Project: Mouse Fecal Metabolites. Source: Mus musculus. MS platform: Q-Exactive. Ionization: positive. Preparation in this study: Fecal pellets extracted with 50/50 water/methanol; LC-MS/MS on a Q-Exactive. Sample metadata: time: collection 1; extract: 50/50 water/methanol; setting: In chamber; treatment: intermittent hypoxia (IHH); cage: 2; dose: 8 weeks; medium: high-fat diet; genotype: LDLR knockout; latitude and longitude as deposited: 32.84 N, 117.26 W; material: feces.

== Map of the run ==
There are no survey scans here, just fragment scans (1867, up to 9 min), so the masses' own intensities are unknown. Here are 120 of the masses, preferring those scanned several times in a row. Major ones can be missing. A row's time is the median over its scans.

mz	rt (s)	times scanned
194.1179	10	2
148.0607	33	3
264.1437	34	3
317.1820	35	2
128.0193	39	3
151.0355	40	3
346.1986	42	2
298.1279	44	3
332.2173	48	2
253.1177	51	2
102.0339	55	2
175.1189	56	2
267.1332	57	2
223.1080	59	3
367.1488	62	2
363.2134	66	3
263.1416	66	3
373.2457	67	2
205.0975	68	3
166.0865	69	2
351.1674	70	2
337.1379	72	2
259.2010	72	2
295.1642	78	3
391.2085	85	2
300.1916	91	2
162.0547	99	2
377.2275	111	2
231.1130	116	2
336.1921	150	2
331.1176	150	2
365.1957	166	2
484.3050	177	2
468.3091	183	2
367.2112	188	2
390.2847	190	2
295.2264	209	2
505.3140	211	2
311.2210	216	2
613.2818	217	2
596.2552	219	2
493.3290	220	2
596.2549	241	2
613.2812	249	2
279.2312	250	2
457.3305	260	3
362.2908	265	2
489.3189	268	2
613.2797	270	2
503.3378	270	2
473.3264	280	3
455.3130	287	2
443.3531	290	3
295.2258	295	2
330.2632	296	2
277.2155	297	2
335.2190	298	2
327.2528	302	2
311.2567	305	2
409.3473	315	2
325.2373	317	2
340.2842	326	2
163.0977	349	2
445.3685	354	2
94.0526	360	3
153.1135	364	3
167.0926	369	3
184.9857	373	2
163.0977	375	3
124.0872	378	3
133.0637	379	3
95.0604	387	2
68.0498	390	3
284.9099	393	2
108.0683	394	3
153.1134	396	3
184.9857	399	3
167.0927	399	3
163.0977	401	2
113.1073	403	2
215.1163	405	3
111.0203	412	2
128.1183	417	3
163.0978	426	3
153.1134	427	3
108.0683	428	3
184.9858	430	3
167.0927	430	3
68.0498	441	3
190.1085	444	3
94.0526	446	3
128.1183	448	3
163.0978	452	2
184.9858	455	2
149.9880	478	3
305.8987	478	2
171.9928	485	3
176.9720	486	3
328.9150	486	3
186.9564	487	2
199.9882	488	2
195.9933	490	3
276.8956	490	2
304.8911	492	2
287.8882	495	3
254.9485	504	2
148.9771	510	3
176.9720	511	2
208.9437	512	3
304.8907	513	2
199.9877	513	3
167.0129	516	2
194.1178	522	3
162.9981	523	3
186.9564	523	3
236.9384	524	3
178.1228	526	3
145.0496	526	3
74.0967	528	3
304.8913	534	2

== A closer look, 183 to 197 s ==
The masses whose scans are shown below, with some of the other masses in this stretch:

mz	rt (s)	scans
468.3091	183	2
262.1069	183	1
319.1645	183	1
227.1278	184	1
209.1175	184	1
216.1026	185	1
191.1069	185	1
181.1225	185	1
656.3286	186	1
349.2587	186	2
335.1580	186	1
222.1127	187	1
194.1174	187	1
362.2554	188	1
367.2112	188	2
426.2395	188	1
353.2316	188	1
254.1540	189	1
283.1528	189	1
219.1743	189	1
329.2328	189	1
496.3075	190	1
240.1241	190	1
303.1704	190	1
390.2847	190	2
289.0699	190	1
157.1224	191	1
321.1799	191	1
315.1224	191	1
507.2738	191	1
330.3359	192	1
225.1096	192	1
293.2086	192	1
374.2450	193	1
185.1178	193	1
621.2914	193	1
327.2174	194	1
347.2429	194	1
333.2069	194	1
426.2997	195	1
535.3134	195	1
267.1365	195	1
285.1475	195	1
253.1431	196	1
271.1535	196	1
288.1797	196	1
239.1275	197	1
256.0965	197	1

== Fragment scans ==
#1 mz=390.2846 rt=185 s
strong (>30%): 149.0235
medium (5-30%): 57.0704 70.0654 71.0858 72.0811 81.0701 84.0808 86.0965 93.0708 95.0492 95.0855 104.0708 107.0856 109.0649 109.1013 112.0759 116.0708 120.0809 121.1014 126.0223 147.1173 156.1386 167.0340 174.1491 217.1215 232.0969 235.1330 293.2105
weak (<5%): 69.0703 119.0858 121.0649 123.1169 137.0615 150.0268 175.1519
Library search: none. No formula scored well. Low-mass fragments fit 147.1173 C11H15+, 121.1014 C9H13+, 120.0809 C8H10N+, 116.0708 C5H10NO2+, 109.1013 C8H13+, 107.0856 C8H11+, 104.0708 C4H10NO2+, 93.0708 C7H9+, 86.0965 C5H12N+, 84.0808 C5H10N+, 81.0701 C6H9+, 72.0811 C4H10N+, 71.0858 C5H11+, 70.0654 C4H8N+, 57.0704 C4H9+. Often a marker: 120.0809 (phenylalanine immonium), 86.0965 (leucine or isoleucine immonium), 70.0654 (proline immonium); isomers are possible.

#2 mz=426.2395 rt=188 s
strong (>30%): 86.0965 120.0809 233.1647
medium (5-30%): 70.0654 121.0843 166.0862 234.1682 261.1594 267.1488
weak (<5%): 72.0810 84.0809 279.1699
Likely formula C24H31N3O4 ([M+H]+, ion C24H32N3O4+).
Assigned peaks: 70.0654: C4H8N+ | 72.0810: C4H10N+ | 84.0809: C5H10N+ | 86.0965: C5H12N+ | 120.0809: C8H10N+ | 166.0862: C9H12NO2+ | 233.1647: C14H21N2O+ | 261.1594: C15H21N2O2+ | 267.1488: C17H19N2O+ | 279.1699: C15H23N2O3+
Chance of each structure for C24H31N3O4 [M+H]+: Phe-Leu-Phe, CC(C)CC(NC(=O)C(N)Cc1ccccc1)C(=O)NC(Cc1ccccc1)C(=O)O, p=25% | Leu-Phe-Phe, CC(C)CC(N)C(=O)NC(Cc1ccccc1)C(=O)NC(Cc1ccccc1)C(=O)O, p=14% | Phe-Phe-Leu, CC(C)CC(NC(=O)C(Cc1ccccc1)NC(=O)C(N)Cc1ccccc1)C(=O)O, p=4% | Phe-Ile-Phe, CCC(C)C(NC(=O)C(N)Cc1ccccc1)C(=O)NC(Cc1ccccc1)C(=O)O, p=3% | other, p=54%

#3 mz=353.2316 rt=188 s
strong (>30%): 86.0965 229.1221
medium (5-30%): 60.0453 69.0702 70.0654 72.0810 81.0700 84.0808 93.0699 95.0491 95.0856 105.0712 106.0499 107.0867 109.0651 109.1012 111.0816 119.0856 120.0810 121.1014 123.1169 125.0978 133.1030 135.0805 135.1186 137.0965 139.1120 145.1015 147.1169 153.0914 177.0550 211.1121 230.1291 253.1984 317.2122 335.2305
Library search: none. No formula scored well. Low-mass fragments fit 147.1169 C11H15+, 145.1015 C11H13+, 123.1169 C9H15+, 121.1014 C9H13+, 120.0810 C8H10N+, 119.0856 C9H11+, 111.0816 C7H11O+, 107.0867 C8H11+, 106.0499 C3H8NO3+, 95.0856 C7H11+, 93.0699 C7H9+, 86.0965 C5H12N+, 84.0808 C5H10N+, 81.0700 C6H9+, 72.0810 C4H10N+, 70.0654 C4H8N+, 69.0702 C5H9+, 60.0453 C2H6NO+. Often a marker: 86.0965 (leucine or isoleucine immonium), 84.0808 (lysine or pipecolate immonium), 70.0654 (proline immonium); isomers are possible.

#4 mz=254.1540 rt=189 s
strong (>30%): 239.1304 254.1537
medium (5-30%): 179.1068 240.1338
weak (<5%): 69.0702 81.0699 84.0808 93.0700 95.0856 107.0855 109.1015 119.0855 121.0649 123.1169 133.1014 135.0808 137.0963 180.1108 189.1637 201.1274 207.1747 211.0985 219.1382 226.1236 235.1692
Ion formula probably C17H20NO+.
Assigned peaks: 69.0702: C5H9+ | 81.0699: C6H9+ | 84.0808: C5H10N+ | 93.0700: C7H9+ | 95.0856: C7H11+ | 107.0855: C8H11+ | 109.1015: C8H13+ | 119.0855: C9H11+ | 121.0649: C8H9O+ | 123.1169: C9H15+ | 133.1014: C10H13+ | 135.0808: C9H11O+ | 137.0963: C9H13O+ | 201.1274: C14H17O+ (loss of C3H3N) | 226.1236: C15H16NO+ (loss of C2H4) | 254.1537: C17H20NO+ precursor

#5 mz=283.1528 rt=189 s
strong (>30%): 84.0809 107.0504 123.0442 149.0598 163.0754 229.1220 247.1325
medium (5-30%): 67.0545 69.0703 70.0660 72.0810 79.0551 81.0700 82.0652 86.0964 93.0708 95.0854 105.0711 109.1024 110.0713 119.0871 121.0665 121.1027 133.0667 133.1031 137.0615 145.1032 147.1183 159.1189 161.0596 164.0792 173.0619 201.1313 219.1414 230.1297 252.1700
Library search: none. No formula scored well. Neutral losses: 2 H2O to 247.1325, 3 H2O to 229.1220. Low-mass fragments fit 121.1027 C9H13+, 109.1024 C8H13+, 93.0708 C7H9+, 86.0964 C5H12N+, 84.0809 C5H10N+, 82.0652 C5H8N+, 81.0700 C6H9+, 79.0551 C6H7+, 72.0810 C4H10N+, 70.0660 C4H8N+, 69.0703 C5H9+, 67.0545 C5H7+. Often a marker: 86.0964 (leucine or isoleucine immonium), 84.0809 (lysine or pipecolate immonium); isomers are possible.

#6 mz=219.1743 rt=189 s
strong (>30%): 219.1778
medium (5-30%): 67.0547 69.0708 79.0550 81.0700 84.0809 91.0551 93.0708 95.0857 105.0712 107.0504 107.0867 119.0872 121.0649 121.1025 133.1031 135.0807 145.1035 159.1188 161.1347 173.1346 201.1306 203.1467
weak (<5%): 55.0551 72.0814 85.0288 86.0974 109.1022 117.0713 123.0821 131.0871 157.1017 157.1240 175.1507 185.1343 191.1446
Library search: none. No formula scored well. Neutral losses: C2H4 to 191.1446. Low-mass fragments fit 123.0821 C8H11O+, 121.1025 C9H13+, 109.1022 C8H13+, 107.0867 C8H11+, 95.0857 C7H11+, 93.0708 C7H9+, 91.0551 C7H7+, 81.0700 C6H9+, 79.0550 C6H7+, 69.0708 C5H9+, 67.0547 C5H7+, 55.0551 C4H7+. Often a marker: 91.0551 (benzyl or tropylium); isomers are possible.

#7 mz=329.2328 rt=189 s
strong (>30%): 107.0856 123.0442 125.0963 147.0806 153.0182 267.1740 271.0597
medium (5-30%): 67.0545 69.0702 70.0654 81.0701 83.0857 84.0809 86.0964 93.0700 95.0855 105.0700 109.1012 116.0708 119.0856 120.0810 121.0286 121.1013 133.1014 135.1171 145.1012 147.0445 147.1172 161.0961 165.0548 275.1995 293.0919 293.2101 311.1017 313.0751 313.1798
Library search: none. No formula scored well. Neutral losses: 2 H2O to 293.2101, 3 H2O to 275.1995. Low-mass fragments fit 147.1172 C11H15+, 135.1171 C10H15+, 133.1014 C10H13+, 121.1013 C9H13+, 120.0810 C8H10N+, 119.0856 C9H11+, 116.0708 C5H10NO2+, 107.0856 C8H11+, 105.0700 C8H9+, 93.0700 C7H9+, 86.0964 C5H12N+, 84.0809 C5H10N+, 83.0857 C6H11+, 81.0701 C6H9+, 70.0654 C4H8N+, 69.0702 C5H9+, 67.0545 C5H7+. Often a marker: 120.0810 (phenylalanine immonium), 86.0964 (leucine or isoleucine immonium), 84.0809 (lysine or pipecolate immonium); isomers are possible.

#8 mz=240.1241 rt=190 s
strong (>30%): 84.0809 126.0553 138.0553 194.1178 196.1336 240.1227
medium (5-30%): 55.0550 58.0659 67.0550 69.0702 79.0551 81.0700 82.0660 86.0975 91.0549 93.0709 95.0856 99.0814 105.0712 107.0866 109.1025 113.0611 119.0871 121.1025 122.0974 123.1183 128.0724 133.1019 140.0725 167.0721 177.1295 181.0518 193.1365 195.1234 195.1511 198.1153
Ion formula probably C12H18NO4+.
Assigned peaks: 55.0550: C4H7+ | 58.0659: C3H8N+ | 67.0550: C5H7+ | 69.0702: C5H9+ | 79.0551: C6H7+ | 81.0700: C6H9+ | 82.0660: C5H8N+ | 84.0809: C5H10N+ | 86.0975: C5H12N+ | 91.0549: C7H7+ | 93.0709: C7H9+ | 95.0856: C7H11+ | 99.0814: C6H11O+ | 105.0712: C8H9+ | 107.0866: C8H11+ | 109.1025: C8H13+ | 113.0611: C6H9O2+ | 119.0871: C9H11+ | 121.1025: C9H13+ | 122.0974: C8H12N+ | 123.1183: C9H15+ | 126.0553: C6H8NO2+ | 133.1019: C10H13+ | 138.0553: C7H8NO2+ | 194.1178: C11H16NO2+ (loss of CH2O2) | 196.1336: C11H18NO2+ (loss of CO2) | 240.1227: C12H18NO4+ precursor
Chance of each structure for C12H17NO4 [M+H]+: CCOC(=O)c1[nH]c(C)c(C(=O)OCC)c1C, p=39% | other, p=61%

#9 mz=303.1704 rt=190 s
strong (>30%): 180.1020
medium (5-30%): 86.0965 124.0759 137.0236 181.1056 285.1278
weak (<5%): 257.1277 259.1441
Ion formula probably C17H23N2O3+.
Assigned peaks: 86.0965: C5H12N+ | 124.0759: C7H10NO+ | 137.0236: C7H5O3+ | 180.1020: C10H14NO2+ | 257.1277: C15H17N2O2+ (loss of C2H6O) | 259.1441: C15H19N2O2+ (loss of C2H4O)

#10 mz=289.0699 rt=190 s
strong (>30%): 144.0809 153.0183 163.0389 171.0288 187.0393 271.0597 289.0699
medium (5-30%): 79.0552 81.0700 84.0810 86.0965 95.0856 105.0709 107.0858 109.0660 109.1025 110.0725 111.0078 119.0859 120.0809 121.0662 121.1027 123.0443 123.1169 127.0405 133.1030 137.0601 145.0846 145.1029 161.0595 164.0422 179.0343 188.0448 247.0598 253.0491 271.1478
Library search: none. Ranked ion formulas (unconfirmed): C10H14ClN4O4+, score 0.19. Neutral losses: H2O to 271.0597, 2 H2O to 253.0491. Low-mass fragments fit 121.1027 C9H13+, 119.0859 C9H11+, 111.0078 C5H3O3+, 109.0660 C7H9O+, 107.0858 C8H11+, 105.0709 C8H9+, 95.0856 C7H11+, 86.0965 C5H12N+, 84.0810 C5H10N+, 81.0700 C6H9+, 79.0552 C6H7+. Often a marker: 86.0965 (leucine or isoleucine immonium); isomers are possible.

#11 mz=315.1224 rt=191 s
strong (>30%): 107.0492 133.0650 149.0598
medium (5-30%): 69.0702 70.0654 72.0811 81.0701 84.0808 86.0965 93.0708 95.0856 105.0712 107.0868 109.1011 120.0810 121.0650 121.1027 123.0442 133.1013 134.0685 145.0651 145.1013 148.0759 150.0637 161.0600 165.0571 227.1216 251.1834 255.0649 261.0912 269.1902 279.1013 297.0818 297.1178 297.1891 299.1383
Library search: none. No formula scored well. Neutral losses: 2 H2O to 279.1013. Low-mass fragments fit 145.1013 C11H13+, 133.1013 C10H13+, 121.1027 C9H13+, 120.0810 C8H10N+, 107.0868 C8H11+, 95.0856 C7H11+, 93.0708 C7H9+, 86.0965 C5H12N+, 84.0808 C5H10N+, 81.0701 C6H9+, 72.0811 C4H10N+, 70.0654 C4H8N+, 69.0702 C5H9+. Often a marker: 86.0965 (leucine or isoleucine immonium), 84.0808 (lysine or pipecolate immonium); isomers are possible.

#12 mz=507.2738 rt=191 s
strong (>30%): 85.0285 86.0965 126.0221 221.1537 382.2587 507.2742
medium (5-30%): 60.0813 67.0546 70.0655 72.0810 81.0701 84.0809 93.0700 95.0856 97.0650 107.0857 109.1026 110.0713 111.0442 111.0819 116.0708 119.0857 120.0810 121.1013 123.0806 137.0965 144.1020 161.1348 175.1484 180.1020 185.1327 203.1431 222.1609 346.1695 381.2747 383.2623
Likely formula C23H42N2O8S ([M+H]+, ion C23H43N2O8S+).
Assigned peaks: 60.0813: C3H10N+ | 67.0546: C5H7+ | 70.0655: C4H8N+ | 72.0810: C4H10N+ | 81.0701: C6H9+ | 84.0809: C5H10N+ | 85.0285: C4H5O2+ | 86.0965: C5H12N+ | 93.0700: C7H9+ | 95.0856: C7H11+ | 97.0650: C6H9O+ | 107.0857: C8H11+ | 109.1026: C8H13+ | 111.0442: C6H7O2+ | 111.0819: C7H11O+ | 116.0708: C5H10NO2+ | 119.0857: C9H11+ | 120.0810: C8H10N+ | 121.1013: C9H13+ | 123.0806: C8H11O+ | 126.0221: C2H8NO3S+ | 137.0965: C9H13O+ | 144.1020: C7H14NO2+ | 161.1348: C9H21S+ | 175.1484: C13H19+ | 180.1020: C10H14NO2+ | 185.1327: C14H17+ | 203.1431: C14H19O+ | 221.1537: C14H21O2+ | 346.1695: C16H28NO5S+ | 507.2742: C23H43N2O8S+ precursor
Chance of each structure for C23H42N2O8S [M+H]+: C[N+](C)(C)CC(CC(=O)[O-])OC(=O)CCCCCCCC=CCCCC(=O)NCCS(=O)(=O)O (in silico), p=11% | other, p=89%

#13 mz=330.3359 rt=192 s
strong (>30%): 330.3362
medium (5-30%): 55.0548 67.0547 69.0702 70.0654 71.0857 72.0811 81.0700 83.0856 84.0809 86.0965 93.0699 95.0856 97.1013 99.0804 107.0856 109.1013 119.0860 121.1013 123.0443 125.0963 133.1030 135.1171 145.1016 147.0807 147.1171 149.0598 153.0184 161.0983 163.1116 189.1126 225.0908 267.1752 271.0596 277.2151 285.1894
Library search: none. No formula scored well. Low-mass fragments fit 121.1013 C9H13+, 119.0860 C9H11+, 109.1013 C8H13+, 107.0856 C8H11+, 97.1013 C7H13+, 95.0856 C7H11+, 93.0699 C7H9+, 86.0965 C5H12N+, 84.0809 C5H10N+, 83.0856 C6H11+, 81.0700 C6H9+, 72.0811 C4H10N+, 71.0857 C5H11+, 70.0654 C4H8N+, 69.0702 C5H9+, 67.0547 C5H7+, 55.0548 C4H7+. Often a marker: 86.0965 (leucine or isoleucine immonium), 84.0809 (lysine or pipecolate immonium), 70.0654 (proline immonium); isomers are possible.

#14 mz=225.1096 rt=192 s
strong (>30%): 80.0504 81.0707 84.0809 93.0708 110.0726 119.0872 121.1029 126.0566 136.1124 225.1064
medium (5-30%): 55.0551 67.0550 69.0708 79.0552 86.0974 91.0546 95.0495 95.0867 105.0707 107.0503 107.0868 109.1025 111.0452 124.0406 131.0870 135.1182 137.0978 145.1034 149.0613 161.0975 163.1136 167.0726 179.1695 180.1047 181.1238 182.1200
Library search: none. No formula scored well. Low-mass fragments fit 109.1025 C8H13+, 95.0867 C7H11+, 84.0809 C5H10N+, 81.0707 C6H9+, 69.0708 C5H9+, 67.0550 C5H7+, 55.0551 C4H7+. Often a marker: 84.0809 (lysine or pipecolate immonium); isomers are possible.

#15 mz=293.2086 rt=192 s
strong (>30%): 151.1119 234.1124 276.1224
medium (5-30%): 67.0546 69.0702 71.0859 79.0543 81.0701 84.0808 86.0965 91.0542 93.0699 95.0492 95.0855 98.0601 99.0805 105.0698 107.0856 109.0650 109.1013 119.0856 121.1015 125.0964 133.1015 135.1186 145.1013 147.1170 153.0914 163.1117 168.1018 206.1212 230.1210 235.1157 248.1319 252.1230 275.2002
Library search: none. No formula scored well. Neutral losses: H2O to 275.2002. Low-mass fragments fit 147.1170 C11H15+, 145.1013 C11H13+, 133.1015 C10H13+, 121.1015 C9H13+, 119.0856 C9H11+, 109.1013 C8H13+, 107.0856 C8H11+, 93.0699 C7H9+, 86.0965 C5H12N+, 84.0808 C5H10N+, 81.0701 C6H9+, 79.0543 C6H7+, 71.0859 C5H11+, 69.0702 C5H9+, 67.0546 C5H7+.

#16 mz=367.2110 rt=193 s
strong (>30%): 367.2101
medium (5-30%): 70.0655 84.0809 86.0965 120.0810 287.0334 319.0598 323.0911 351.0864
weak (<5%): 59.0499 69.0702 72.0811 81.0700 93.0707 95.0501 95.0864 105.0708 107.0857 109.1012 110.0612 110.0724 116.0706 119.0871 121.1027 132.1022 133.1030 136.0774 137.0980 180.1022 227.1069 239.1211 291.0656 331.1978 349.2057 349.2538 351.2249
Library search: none. No formula scored well. Low-mass fragments fit 121.1027 C9H13+, 120.0810 C8H10N+, 116.0706 C5H10NO2+, 110.0612 C6H8NO+, 109.1012 C8H13+, 107.0857 C8H11+, 105.0708 C8H9+, 95.0864 C7H11+, 93.0707 C7H9+, 86.0965 C5H12N+, 84.0809 C5H10N+, 81.0700 C6H9+, 72.0811 C4H10N+, 70.0655 C4H8N+, 69.0702 C5H9+, 59.0499 C3H7O+. Often a marker: 120.0810 (phenylalanine immonium), 86.0965 (leucine or isoleucine immonium), 84.0809 (lysine or pipecolate immonium); isomers are possible.

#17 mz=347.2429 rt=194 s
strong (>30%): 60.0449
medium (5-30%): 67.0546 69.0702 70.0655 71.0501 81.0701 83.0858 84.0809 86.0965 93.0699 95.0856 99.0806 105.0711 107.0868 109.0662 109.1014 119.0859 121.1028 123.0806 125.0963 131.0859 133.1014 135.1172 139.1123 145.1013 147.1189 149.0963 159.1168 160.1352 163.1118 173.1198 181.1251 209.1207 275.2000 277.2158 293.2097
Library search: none. Ranked ion formulas (unconfirmed): C19H31N4O2+, score 0.15. Neutral losses: 3 H2O to 293.2097. Low-mass fragments fit 145.1013 C11H13+, 135.1172 C10H15+, 133.1014 C10H13+, 131.0859 C10H11+, 121.1028 C9H13+, 119.0859 C9H11+, 109.1014 C8H13+, 109.0662 C7H9O+, 107.0868 C8H11+, 95.0856 C7H11+, 86.0965 C5H12N+, 84.0809 C5H10N+, 83.0858 C6H11+, 81.0701 C6H9+, 70.0655 C4H8N+, 69.0702 C5H9+, 67.0546 C5H7+, 60.0449 C2H6NO+.

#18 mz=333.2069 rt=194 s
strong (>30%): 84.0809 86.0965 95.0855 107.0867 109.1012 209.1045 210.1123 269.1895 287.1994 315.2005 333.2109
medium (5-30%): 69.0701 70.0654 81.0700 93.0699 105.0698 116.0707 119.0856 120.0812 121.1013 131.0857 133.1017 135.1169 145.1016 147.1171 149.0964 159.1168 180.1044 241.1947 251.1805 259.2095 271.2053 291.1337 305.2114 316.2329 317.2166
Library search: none. No formula scored well. Neutral losses: CO to 305.2114, CH2O2 + H2O to 269.1895. Low-mass fragments fit 147.1171 C11H15+, 145.1016 C11H13+, 135.1169 C10H15+, 133.1017 C10H13+, 131.0857 C10H11+, 121.1013 C9H13+, 120.0812 C8H10N+, 119.0856 C9H11+, 116.0707 C5H10NO2+, 107.0867 C8H11+, 95.0855 C7H11+, 93.0699 C7H9+, 86.0965 C5H12N+, 84.0809 C5H10N+, 81.0700 C6H9+, 70.0654 C4H8N+, 69.0701 C5H9+. Often a marker: 120.0812 (phenylalanine immonium), 86.0965 (leucine or isoleucine immonium), 84.0809 (lysine or pipecolate immonium); isomers are possible.

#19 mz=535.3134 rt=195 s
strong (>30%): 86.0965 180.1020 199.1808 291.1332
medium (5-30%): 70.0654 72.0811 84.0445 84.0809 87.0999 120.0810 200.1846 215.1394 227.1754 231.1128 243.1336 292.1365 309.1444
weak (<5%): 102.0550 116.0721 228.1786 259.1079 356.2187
Likely formula C27H42N4O7 ([M+H]+, ion C27H43N4O7+).
Assigned peaks: 70.0654: C4H8N+ | 72.0811: C4H10N+ | 84.0445: C4H6NO+ | 84.0809: C5H10N+ | 86.0965: C5H12N+ | 102.0550: C4H8NO2+ | 116.0721: C5H10NO2+ | 120.0810: C8H10N+ | 180.1020: C10H14NO2+ | 199.1808: C11H23N2O+ | 215.1394: C10H19N2O3+ | 227.1754: C12H23N2O2+ | 231.1128: C13H15N2O2+ | 243.1336: C11H19N2O4+ | 259.1079: C14H15N2O3+ | 291.1332: C15H19N2O4+ | 309.1444: C15H21N2O5+ | 356.2187: C17H30N3O5+

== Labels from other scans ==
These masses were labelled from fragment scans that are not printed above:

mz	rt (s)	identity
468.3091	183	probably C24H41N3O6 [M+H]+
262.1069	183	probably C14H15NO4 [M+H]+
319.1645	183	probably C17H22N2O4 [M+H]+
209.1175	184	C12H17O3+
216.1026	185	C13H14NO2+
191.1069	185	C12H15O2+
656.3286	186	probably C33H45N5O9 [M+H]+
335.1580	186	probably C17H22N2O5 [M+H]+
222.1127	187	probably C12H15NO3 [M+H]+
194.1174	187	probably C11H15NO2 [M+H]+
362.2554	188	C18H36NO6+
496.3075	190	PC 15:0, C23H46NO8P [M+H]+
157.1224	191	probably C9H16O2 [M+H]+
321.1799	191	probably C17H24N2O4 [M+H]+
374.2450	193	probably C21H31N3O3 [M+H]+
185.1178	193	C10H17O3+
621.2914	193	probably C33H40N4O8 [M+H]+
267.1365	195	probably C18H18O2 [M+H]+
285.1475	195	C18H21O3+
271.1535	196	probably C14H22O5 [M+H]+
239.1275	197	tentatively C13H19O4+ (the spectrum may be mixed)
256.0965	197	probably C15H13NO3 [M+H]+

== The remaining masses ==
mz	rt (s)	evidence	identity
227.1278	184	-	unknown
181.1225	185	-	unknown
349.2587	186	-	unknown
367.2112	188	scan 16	unknown
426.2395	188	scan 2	probably C24H31N3O4 [M+H]+
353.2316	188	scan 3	unknown
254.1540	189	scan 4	tentatively C17H20NO+
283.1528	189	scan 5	unknown
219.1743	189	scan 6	unknown
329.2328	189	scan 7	unknown
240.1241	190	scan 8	tentatively C12H18NO4+
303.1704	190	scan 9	tentatively C17H23N2O3+
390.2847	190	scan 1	unknown
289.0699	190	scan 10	unknown
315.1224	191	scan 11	unknown
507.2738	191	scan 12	probably C23H42N2O8S [M+H]+
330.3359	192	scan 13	unknown
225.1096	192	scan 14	unknown
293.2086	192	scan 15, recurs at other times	unknown (perhaps background, or a peak's tail)
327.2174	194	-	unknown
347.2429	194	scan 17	unknown
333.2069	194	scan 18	unknown
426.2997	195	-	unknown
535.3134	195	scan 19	probably C27H42N4O7 [M+H]+
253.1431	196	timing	probably [M+H-H2O]+ of the molecule that gives 271.1535 (C14H22O5)
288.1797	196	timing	probably [M+NH4]+ of the molecule that gives 271.1535 (C14H22O5)

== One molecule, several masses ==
- At 196 s, 3 masses probably come from one molecule, C14H22O5: 271.1535 [M+H]+, 288.1797 [M+NH4]+ and 253.1431 [M+H-H2O]+.